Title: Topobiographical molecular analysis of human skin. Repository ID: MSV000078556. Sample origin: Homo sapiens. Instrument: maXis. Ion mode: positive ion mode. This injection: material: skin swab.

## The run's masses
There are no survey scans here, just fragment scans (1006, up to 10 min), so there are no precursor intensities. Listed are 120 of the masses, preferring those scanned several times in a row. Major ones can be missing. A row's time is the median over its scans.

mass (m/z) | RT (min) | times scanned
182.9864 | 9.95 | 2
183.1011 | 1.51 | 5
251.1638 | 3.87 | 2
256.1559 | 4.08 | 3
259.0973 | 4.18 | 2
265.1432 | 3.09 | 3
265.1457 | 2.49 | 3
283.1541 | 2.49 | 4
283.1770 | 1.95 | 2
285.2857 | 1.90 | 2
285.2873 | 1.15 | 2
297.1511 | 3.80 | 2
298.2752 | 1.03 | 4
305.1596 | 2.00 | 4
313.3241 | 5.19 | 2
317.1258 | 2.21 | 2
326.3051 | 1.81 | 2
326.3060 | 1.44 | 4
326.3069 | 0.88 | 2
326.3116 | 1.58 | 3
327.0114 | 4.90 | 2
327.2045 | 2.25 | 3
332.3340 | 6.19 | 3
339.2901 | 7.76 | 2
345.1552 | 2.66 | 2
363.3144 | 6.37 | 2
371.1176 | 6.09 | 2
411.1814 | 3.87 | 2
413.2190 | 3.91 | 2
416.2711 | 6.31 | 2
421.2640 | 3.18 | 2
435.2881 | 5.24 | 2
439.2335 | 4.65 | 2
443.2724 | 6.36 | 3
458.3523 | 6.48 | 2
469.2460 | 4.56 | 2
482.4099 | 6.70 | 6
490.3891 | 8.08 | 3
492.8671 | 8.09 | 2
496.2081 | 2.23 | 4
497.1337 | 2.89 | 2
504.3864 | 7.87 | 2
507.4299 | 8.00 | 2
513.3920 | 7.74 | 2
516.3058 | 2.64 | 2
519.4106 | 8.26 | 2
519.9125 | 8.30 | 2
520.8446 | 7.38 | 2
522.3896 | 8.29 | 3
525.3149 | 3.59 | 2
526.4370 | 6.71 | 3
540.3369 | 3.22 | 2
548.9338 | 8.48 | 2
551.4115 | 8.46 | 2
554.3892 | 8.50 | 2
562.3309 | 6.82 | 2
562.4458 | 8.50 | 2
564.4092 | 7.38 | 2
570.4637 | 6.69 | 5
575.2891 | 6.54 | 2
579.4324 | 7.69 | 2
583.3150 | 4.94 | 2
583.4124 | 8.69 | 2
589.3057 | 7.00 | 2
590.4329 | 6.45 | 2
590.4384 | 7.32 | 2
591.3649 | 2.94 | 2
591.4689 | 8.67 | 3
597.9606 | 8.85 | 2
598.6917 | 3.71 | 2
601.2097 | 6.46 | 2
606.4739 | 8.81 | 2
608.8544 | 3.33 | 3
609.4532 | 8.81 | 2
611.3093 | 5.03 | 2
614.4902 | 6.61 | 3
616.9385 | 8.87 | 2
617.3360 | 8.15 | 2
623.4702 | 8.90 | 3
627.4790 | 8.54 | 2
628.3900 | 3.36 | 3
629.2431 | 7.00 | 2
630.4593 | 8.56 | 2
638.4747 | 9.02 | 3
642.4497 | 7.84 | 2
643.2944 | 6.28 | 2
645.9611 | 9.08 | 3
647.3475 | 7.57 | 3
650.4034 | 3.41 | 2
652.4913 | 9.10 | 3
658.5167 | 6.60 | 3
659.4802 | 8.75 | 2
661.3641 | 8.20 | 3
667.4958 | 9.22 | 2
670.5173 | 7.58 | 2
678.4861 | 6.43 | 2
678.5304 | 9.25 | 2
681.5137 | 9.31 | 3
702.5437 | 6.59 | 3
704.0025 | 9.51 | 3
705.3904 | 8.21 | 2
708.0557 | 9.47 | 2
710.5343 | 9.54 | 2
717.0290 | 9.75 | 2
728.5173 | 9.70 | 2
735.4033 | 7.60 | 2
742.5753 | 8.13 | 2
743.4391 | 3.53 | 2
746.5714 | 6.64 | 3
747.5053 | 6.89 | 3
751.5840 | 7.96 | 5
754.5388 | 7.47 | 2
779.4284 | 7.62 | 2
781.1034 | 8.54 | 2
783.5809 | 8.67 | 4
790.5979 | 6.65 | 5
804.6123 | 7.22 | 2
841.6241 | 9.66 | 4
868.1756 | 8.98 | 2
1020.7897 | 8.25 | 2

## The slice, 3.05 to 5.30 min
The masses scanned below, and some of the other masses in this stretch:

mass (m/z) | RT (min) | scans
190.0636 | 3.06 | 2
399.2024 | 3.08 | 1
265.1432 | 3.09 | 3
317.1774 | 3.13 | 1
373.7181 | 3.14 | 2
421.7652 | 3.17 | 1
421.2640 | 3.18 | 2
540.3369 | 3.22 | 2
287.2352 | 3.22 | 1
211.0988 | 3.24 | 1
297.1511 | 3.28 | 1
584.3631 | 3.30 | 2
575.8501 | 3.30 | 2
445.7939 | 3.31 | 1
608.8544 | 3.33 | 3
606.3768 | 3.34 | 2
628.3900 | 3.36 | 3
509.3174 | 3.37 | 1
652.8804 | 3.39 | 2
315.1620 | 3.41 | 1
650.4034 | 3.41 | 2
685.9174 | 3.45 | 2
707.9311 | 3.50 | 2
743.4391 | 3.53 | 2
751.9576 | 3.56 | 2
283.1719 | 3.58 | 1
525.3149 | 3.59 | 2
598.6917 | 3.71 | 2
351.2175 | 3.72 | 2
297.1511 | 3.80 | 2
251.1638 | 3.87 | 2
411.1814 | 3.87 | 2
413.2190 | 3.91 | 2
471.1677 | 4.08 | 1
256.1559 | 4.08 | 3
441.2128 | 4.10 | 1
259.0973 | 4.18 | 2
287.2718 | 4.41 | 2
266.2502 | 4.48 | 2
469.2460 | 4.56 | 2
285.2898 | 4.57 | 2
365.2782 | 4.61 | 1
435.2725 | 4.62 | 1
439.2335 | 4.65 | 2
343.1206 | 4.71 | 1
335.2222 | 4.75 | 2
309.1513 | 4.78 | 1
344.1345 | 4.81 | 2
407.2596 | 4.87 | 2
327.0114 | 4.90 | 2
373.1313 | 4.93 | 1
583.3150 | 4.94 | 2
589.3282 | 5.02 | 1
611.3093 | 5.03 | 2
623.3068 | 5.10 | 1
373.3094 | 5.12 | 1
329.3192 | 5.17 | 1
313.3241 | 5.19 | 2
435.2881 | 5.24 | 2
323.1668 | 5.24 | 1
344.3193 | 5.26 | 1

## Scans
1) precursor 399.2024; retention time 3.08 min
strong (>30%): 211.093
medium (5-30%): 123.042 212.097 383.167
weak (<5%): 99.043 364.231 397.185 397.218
Tentative composition C18H32NaO8+. This ion alone may not settle the call.
Peak formulas, by exact mass:
383.167: C17H28NaO8+

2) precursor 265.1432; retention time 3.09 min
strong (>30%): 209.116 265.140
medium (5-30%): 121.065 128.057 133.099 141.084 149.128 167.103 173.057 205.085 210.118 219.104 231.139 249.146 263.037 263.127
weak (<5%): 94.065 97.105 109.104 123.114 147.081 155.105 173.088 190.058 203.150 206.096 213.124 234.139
Tentative composition C15H21O4+.

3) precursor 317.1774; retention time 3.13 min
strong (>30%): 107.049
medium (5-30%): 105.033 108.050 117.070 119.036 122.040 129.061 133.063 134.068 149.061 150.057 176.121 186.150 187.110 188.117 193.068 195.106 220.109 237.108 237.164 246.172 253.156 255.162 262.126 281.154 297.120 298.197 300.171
Tentative composition C19H25O4+.
Peak formulas, by exact mass:
105.033: C7H5O+
107.049: C7H7O+
117.070: C9H9+
133.063: C9H9O+
187.110: C13H15O+
237.108: C13H17O4+
237.164: C18H21+
253.156: C18H21O+
281.154: C19H21O2+

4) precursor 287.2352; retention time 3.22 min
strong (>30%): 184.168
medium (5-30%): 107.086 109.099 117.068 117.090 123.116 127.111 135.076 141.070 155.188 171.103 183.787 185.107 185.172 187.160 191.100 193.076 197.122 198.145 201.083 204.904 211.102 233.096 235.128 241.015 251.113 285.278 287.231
Tentative composition C15H31N2O3+. A better scan would help confirm this.
Possible structures for C15H30N2O3 [M+H]+ (probability):
29% carboxymethyl-dimethyl-[3-(octanoylamino)propyl]azanium, CCCCCCCC(=O)NCCC[N+](C)(C)CC(=O)[O-]
71% other
Peak formulas, by exact mass:
107.086: C8H11+
109.099: C8H13+
117.068: C9H9+
117.090: C6H13O2+
123.116: C9H15+
127.111: C8H15O+
135.076: C4H11N2O3+
141.070: C11H9+
184.168: C11H22NO+
287.231: C15H31N2O3+ (precursor)

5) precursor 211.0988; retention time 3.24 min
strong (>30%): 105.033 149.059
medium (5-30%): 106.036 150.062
[M+H]+ of C11H14O4, probably 2-(2-Hydroxyethoxy)ethyl benzoate, O=C(OCCOCCO)c1ccccc1. Class: Benzene and substituted derivatives.
Possible structures for C11H14O4 [M+H]+ (probability):
75% 2-(2-Hydroxyethoxy)ethyl benzoate, O=C(OCCOCCO)c1ccccc1
25% other
Peak formulas, by exact mass:
105.033: C7H5O+ benzoyl
149.059: C9H9O2+

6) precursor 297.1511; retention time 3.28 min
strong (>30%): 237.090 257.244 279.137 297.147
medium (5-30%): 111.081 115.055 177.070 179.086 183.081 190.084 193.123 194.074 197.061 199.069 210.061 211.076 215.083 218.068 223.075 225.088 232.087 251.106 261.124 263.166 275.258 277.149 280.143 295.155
Tentative composition C19H21O3+.
Peak formulas, by exact mass:
111.081: C7H11O+
115.055: C9H7+
177.070: C14H9+
179.086: C14H11+
183.081: C13H11O+
193.123: C12H17O2+
211.076: C14H11O2+
215.083: C17H11+
223.075: C15H11O2+
225.088: C15H13O2+
237.090: C16H13O2+
251.106: C17H15O2+
261.124: C19H17O+
279.137: C19H19O2+
297.147: C19H21O3+ (precursor)

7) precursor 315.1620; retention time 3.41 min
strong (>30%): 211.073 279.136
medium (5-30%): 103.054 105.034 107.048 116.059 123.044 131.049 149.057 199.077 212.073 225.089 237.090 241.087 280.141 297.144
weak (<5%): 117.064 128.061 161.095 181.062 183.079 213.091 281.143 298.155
Reads as metal adduct ion.

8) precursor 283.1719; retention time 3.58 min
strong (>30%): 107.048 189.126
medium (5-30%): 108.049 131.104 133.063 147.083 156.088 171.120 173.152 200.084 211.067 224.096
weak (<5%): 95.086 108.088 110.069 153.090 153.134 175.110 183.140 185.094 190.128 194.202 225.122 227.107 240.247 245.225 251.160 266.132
Tentative composition C19H23O2+.
Peak formulas, by exact mass:
95.086: C7H11+
107.048: C7H7O+
133.063: C9H9O+
153.090: C9H13O2+
175.110: C12H15O+
185.094: C13H13O+
189.126: C13H17O+
227.107: C15H15O2+

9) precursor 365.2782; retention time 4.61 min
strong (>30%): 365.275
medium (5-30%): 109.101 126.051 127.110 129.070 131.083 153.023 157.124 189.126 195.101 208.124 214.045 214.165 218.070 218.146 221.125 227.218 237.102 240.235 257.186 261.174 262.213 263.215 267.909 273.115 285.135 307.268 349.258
Tentatively Lauramidopropyl betaine, CCCCCCCCCCCC(=O)NCCC[N+](C)(C)CC(=O)[O-] or a related isomer (C19H38N2O3, [M+Na]+).

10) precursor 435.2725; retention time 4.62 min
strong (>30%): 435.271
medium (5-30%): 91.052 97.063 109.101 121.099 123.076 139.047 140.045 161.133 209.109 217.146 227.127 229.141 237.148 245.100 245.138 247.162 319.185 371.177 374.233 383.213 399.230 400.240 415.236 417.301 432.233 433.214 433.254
Tentative composition C23H40NaO6+. This ion alone may not settle the call.

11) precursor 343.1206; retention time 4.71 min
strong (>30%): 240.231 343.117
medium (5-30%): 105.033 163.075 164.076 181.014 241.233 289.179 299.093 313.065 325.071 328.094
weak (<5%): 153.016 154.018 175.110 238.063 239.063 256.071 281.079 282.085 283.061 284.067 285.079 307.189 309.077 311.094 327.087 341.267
Reads as metal adduct ion.

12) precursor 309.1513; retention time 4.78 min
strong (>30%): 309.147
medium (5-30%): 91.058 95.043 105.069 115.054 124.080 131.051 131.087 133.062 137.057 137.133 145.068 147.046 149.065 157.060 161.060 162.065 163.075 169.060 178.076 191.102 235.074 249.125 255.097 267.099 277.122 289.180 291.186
Tentative composition C20H21O3+. A better scan would help confirm this.

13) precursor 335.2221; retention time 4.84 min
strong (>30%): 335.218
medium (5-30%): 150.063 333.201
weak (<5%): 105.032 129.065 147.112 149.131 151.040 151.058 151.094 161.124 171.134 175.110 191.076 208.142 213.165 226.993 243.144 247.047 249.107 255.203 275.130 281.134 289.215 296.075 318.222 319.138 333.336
Tentative composition C20H31O4+. A better scan would help confirm this.

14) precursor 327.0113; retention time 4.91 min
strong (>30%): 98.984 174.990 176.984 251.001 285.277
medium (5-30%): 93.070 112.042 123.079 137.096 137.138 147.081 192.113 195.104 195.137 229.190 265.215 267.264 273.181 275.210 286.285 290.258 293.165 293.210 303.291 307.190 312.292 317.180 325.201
Tentative composition C9H19Cl3O4P+. Much of the strong signal is not assigned to this ion.

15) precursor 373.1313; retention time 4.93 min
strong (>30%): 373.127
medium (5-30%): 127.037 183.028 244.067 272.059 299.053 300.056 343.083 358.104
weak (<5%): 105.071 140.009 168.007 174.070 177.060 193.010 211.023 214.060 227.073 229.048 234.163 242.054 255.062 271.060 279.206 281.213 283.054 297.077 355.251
Tentative composition C20H21O7+.
Possible structures for C20H20O7 [M+H]+ (probability):
10% Tangeritin, COc1ccc(-c2cc(=O)c3c(OC)c(OC)c(OC)c(OC)c3o2)cc1
5% COc1c(OC)c(O)c2c(=O)c(OC)c(-c3ccc(C)cc3)oc2c1OC
4% 2,5,6,7,8-pentamethoxy-3-phenylchromen-4-one, COc1oc2c(OC)c(OC)c(OC)c(OC)c2c(=O)c1-c1ccccc1
81% other
Peak formulas, by exact mass:
105.071: C8H9+
127.037: C6H7O3+
183.028: C8H7O5+
193.010: C9H5O5+
211.023: C9H7O6+
229.048: C13H9O4+
255.062: C15H11O4+
271.060: C15H11O5+
297.077: C17H13O5+
299.053: C16H11O6+
343.083: C18H15O7+
373.127: C20H21O7+ (precursor)

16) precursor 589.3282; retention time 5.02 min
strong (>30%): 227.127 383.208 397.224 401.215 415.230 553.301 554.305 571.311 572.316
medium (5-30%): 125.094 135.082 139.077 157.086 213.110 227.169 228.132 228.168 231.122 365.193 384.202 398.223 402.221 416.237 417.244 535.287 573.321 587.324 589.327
Tentative composition C29H49O12+.
Peak formulas, by exact mass:
125.094: C8H13O+
157.086: C8H13O3+
213.110: C11H17O4+
227.127: C12H19O4+
231.122: C11H19O5+
365.193: C20H29O6+
383.208: C20H31O7+
397.224: C21H33O7+
401.215: C20H33O8+
415.230: C21H35O8+
417.244: C21H37O8+
535.287: C29H43O9+
553.301: C29H45O10+
571.311: C29H47O11+

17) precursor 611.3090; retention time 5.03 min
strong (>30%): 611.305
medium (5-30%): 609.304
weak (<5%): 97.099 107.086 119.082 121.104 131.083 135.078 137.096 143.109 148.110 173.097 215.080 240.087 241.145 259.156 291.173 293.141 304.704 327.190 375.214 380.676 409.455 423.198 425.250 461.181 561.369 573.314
Composition C29H48NaO12+; not identified further. This ion alone may not settle the call.

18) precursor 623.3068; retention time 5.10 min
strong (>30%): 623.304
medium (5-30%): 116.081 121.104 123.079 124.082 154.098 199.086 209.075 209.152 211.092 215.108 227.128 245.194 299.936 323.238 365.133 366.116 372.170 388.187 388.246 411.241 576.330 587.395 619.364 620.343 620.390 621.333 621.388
Tentative composition C30H48NaO12+. This ion alone may not settle the call.

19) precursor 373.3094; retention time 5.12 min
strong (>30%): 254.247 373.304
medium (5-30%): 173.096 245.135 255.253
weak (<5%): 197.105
Tentatively CCCCCCCCCCCCCC(=O)NCCN(CCO)CC(=O)O or a related isomer (C20H40N2O4, [M+H]+). Class: Carboxylic acids and derivatives.
Peak formulas, by exact mass:
173.096: C12H13O+
254.247: C16H32NO+
373.304: C20H41N2O4+ (precursor)

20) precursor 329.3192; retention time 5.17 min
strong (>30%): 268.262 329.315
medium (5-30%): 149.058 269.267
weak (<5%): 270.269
Tentatively N,N-dimethyl-3-(tetradecanoylamino)propan-1-amine oxide, CCCCCCCCCCCCCC(=O)NCCC[N+](C)(C)[O-] or a related isomer (C19H40N2O2, [M+H]+).
Peak formulas, by exact mass:
268.262: C17H34NO+
329.315: C19H41N2O2+ (precursor)

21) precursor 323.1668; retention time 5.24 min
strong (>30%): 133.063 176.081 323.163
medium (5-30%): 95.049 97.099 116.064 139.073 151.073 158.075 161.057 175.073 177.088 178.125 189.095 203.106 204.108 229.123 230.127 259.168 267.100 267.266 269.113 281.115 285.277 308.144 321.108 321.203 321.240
Tentative composition C21H23O3+. A better scan would help confirm this.
Peak formulas, by exact mass:
95.049: C6H7O+
97.099: C7H13+
133.063: C9H9O+
139.073: C8H11O2+
151.073: C9H11O2+
161.057: C10H9O2+
175.073: C11H11O2+
203.106: C13H15O2+
229.123: C15H17O2+
267.100: C17H15O3+
269.113: C17H17O3+
281.115: C18H17O3+
323.163: C21H23O3+ (precursor)

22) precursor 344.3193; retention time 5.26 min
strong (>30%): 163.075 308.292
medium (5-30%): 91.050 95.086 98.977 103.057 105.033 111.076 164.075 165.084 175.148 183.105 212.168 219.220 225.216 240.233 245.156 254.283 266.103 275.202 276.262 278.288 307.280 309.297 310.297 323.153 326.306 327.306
Tentative composition C20H42NO3+.
Peak formulas, by exact mass:
95.086: C7H11+
175.148: C13H19+
240.233: C15H30NO+
254.283: C17H36N+
308.292: C20H38NO+
326.306: C20H40NO2+

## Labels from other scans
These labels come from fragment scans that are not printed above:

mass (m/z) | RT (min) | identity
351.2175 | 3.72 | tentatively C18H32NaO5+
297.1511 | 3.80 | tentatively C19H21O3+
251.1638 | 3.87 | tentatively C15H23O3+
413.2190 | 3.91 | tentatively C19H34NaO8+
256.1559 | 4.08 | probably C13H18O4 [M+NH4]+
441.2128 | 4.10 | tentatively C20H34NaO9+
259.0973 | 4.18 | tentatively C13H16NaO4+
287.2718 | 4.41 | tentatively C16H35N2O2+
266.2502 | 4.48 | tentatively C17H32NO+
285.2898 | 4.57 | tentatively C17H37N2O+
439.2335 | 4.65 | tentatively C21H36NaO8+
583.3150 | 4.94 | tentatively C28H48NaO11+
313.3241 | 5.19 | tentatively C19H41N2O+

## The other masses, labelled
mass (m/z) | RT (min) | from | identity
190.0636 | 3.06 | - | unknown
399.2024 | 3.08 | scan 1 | tentatively C18H32NaO8+
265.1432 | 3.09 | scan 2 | tentatively C15H21O4+
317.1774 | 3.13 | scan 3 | tentatively C19H25O4+
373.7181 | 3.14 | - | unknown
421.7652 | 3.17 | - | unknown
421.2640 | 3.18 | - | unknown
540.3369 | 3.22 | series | likely a PEG-type polymer or detergent, one of a series 44.026 Da apart in neutral mass
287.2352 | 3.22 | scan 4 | tentatively C15H31N2O3+
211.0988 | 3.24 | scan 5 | likely 2-(2-Hydroxyethoxy)ethyl benzoate, C11H14O4 [M+H]+, usually a lab contaminant
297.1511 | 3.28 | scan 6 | tentatively C19H21O3+
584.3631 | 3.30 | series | likely a PEG-type polymer or detergent, one of a series 44.026 Da apart in neutral mass
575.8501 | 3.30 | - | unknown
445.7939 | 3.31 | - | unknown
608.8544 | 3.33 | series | likely a PEG-type polymer or detergent, one of a series 44.026 Da apart in neutral mass
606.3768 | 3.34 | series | likely a PEG-type polymer or detergent, one of a series 44.026 Da apart in neutral mass
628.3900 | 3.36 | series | likely a PEG-type polymer or detergent, one of a series 44.026 Da apart in neutral mass
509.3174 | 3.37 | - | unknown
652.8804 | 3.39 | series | likely a PEG-type polymer or detergent, one of a series 44.026 Da apart in neutral mass
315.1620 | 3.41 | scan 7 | probably a metal adduct ion
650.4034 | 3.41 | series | likely a PEG-type polymer or detergent, one of a series 44.026 Da apart in neutral mass
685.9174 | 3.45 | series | likely a PEG-type polymer or detergent, one of a series 44.026 Da apart in neutral mass
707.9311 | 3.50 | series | likely a PEG-type polymer or detergent, one of a series 44.026 Da apart in neutral mass
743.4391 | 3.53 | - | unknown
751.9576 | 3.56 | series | likely a PEG-type polymer or detergent, one of a series 44.026 Da apart in neutral mass
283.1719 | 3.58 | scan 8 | tentatively C19H23O2+
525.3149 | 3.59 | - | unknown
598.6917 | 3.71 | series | likely a PEG-type polymer or detergent, one of a series 44.026 Da apart in neutral mass
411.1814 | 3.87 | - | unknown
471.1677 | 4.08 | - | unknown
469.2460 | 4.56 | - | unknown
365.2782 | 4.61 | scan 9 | tentatively Lauramidopropyl betaine or an isomer, C19H38N2O3 [M+Na]+, usually a lab contaminant
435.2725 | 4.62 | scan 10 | tentatively C23H40NaO6+
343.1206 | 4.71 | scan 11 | probably a metal adduct ion
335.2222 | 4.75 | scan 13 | tentatively C20H31O4+
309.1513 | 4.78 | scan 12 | tentatively C20H21O3+
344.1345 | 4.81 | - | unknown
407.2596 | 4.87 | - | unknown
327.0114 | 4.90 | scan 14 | tentatively C9H19Cl3O4P+ (the spectrum may be mixed)
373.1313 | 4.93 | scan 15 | tentatively C20H21O7+
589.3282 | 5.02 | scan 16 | tentatively C29H49O12+
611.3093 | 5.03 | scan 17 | probably C29H48NaO12+
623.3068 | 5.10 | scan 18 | tentatively C30H48NaO12+
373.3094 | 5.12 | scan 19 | tentatively CCCCCCCCCCCCCC(=O)NCCN(CCO)CC(=O)O or an isomer, C20H40N2O4 [M+H]+, usually a lab contaminant
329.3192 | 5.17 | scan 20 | tentatively N,N-dimethyl-3-(tetradecanoylamino)propan-1-amine oxide or an isomer, C19H40N2O2 [M+H]+, usually a lab contaminant
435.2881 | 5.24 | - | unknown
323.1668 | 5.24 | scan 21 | tentatively C21H23O3+
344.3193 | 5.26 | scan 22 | tentatively C20H42NO3+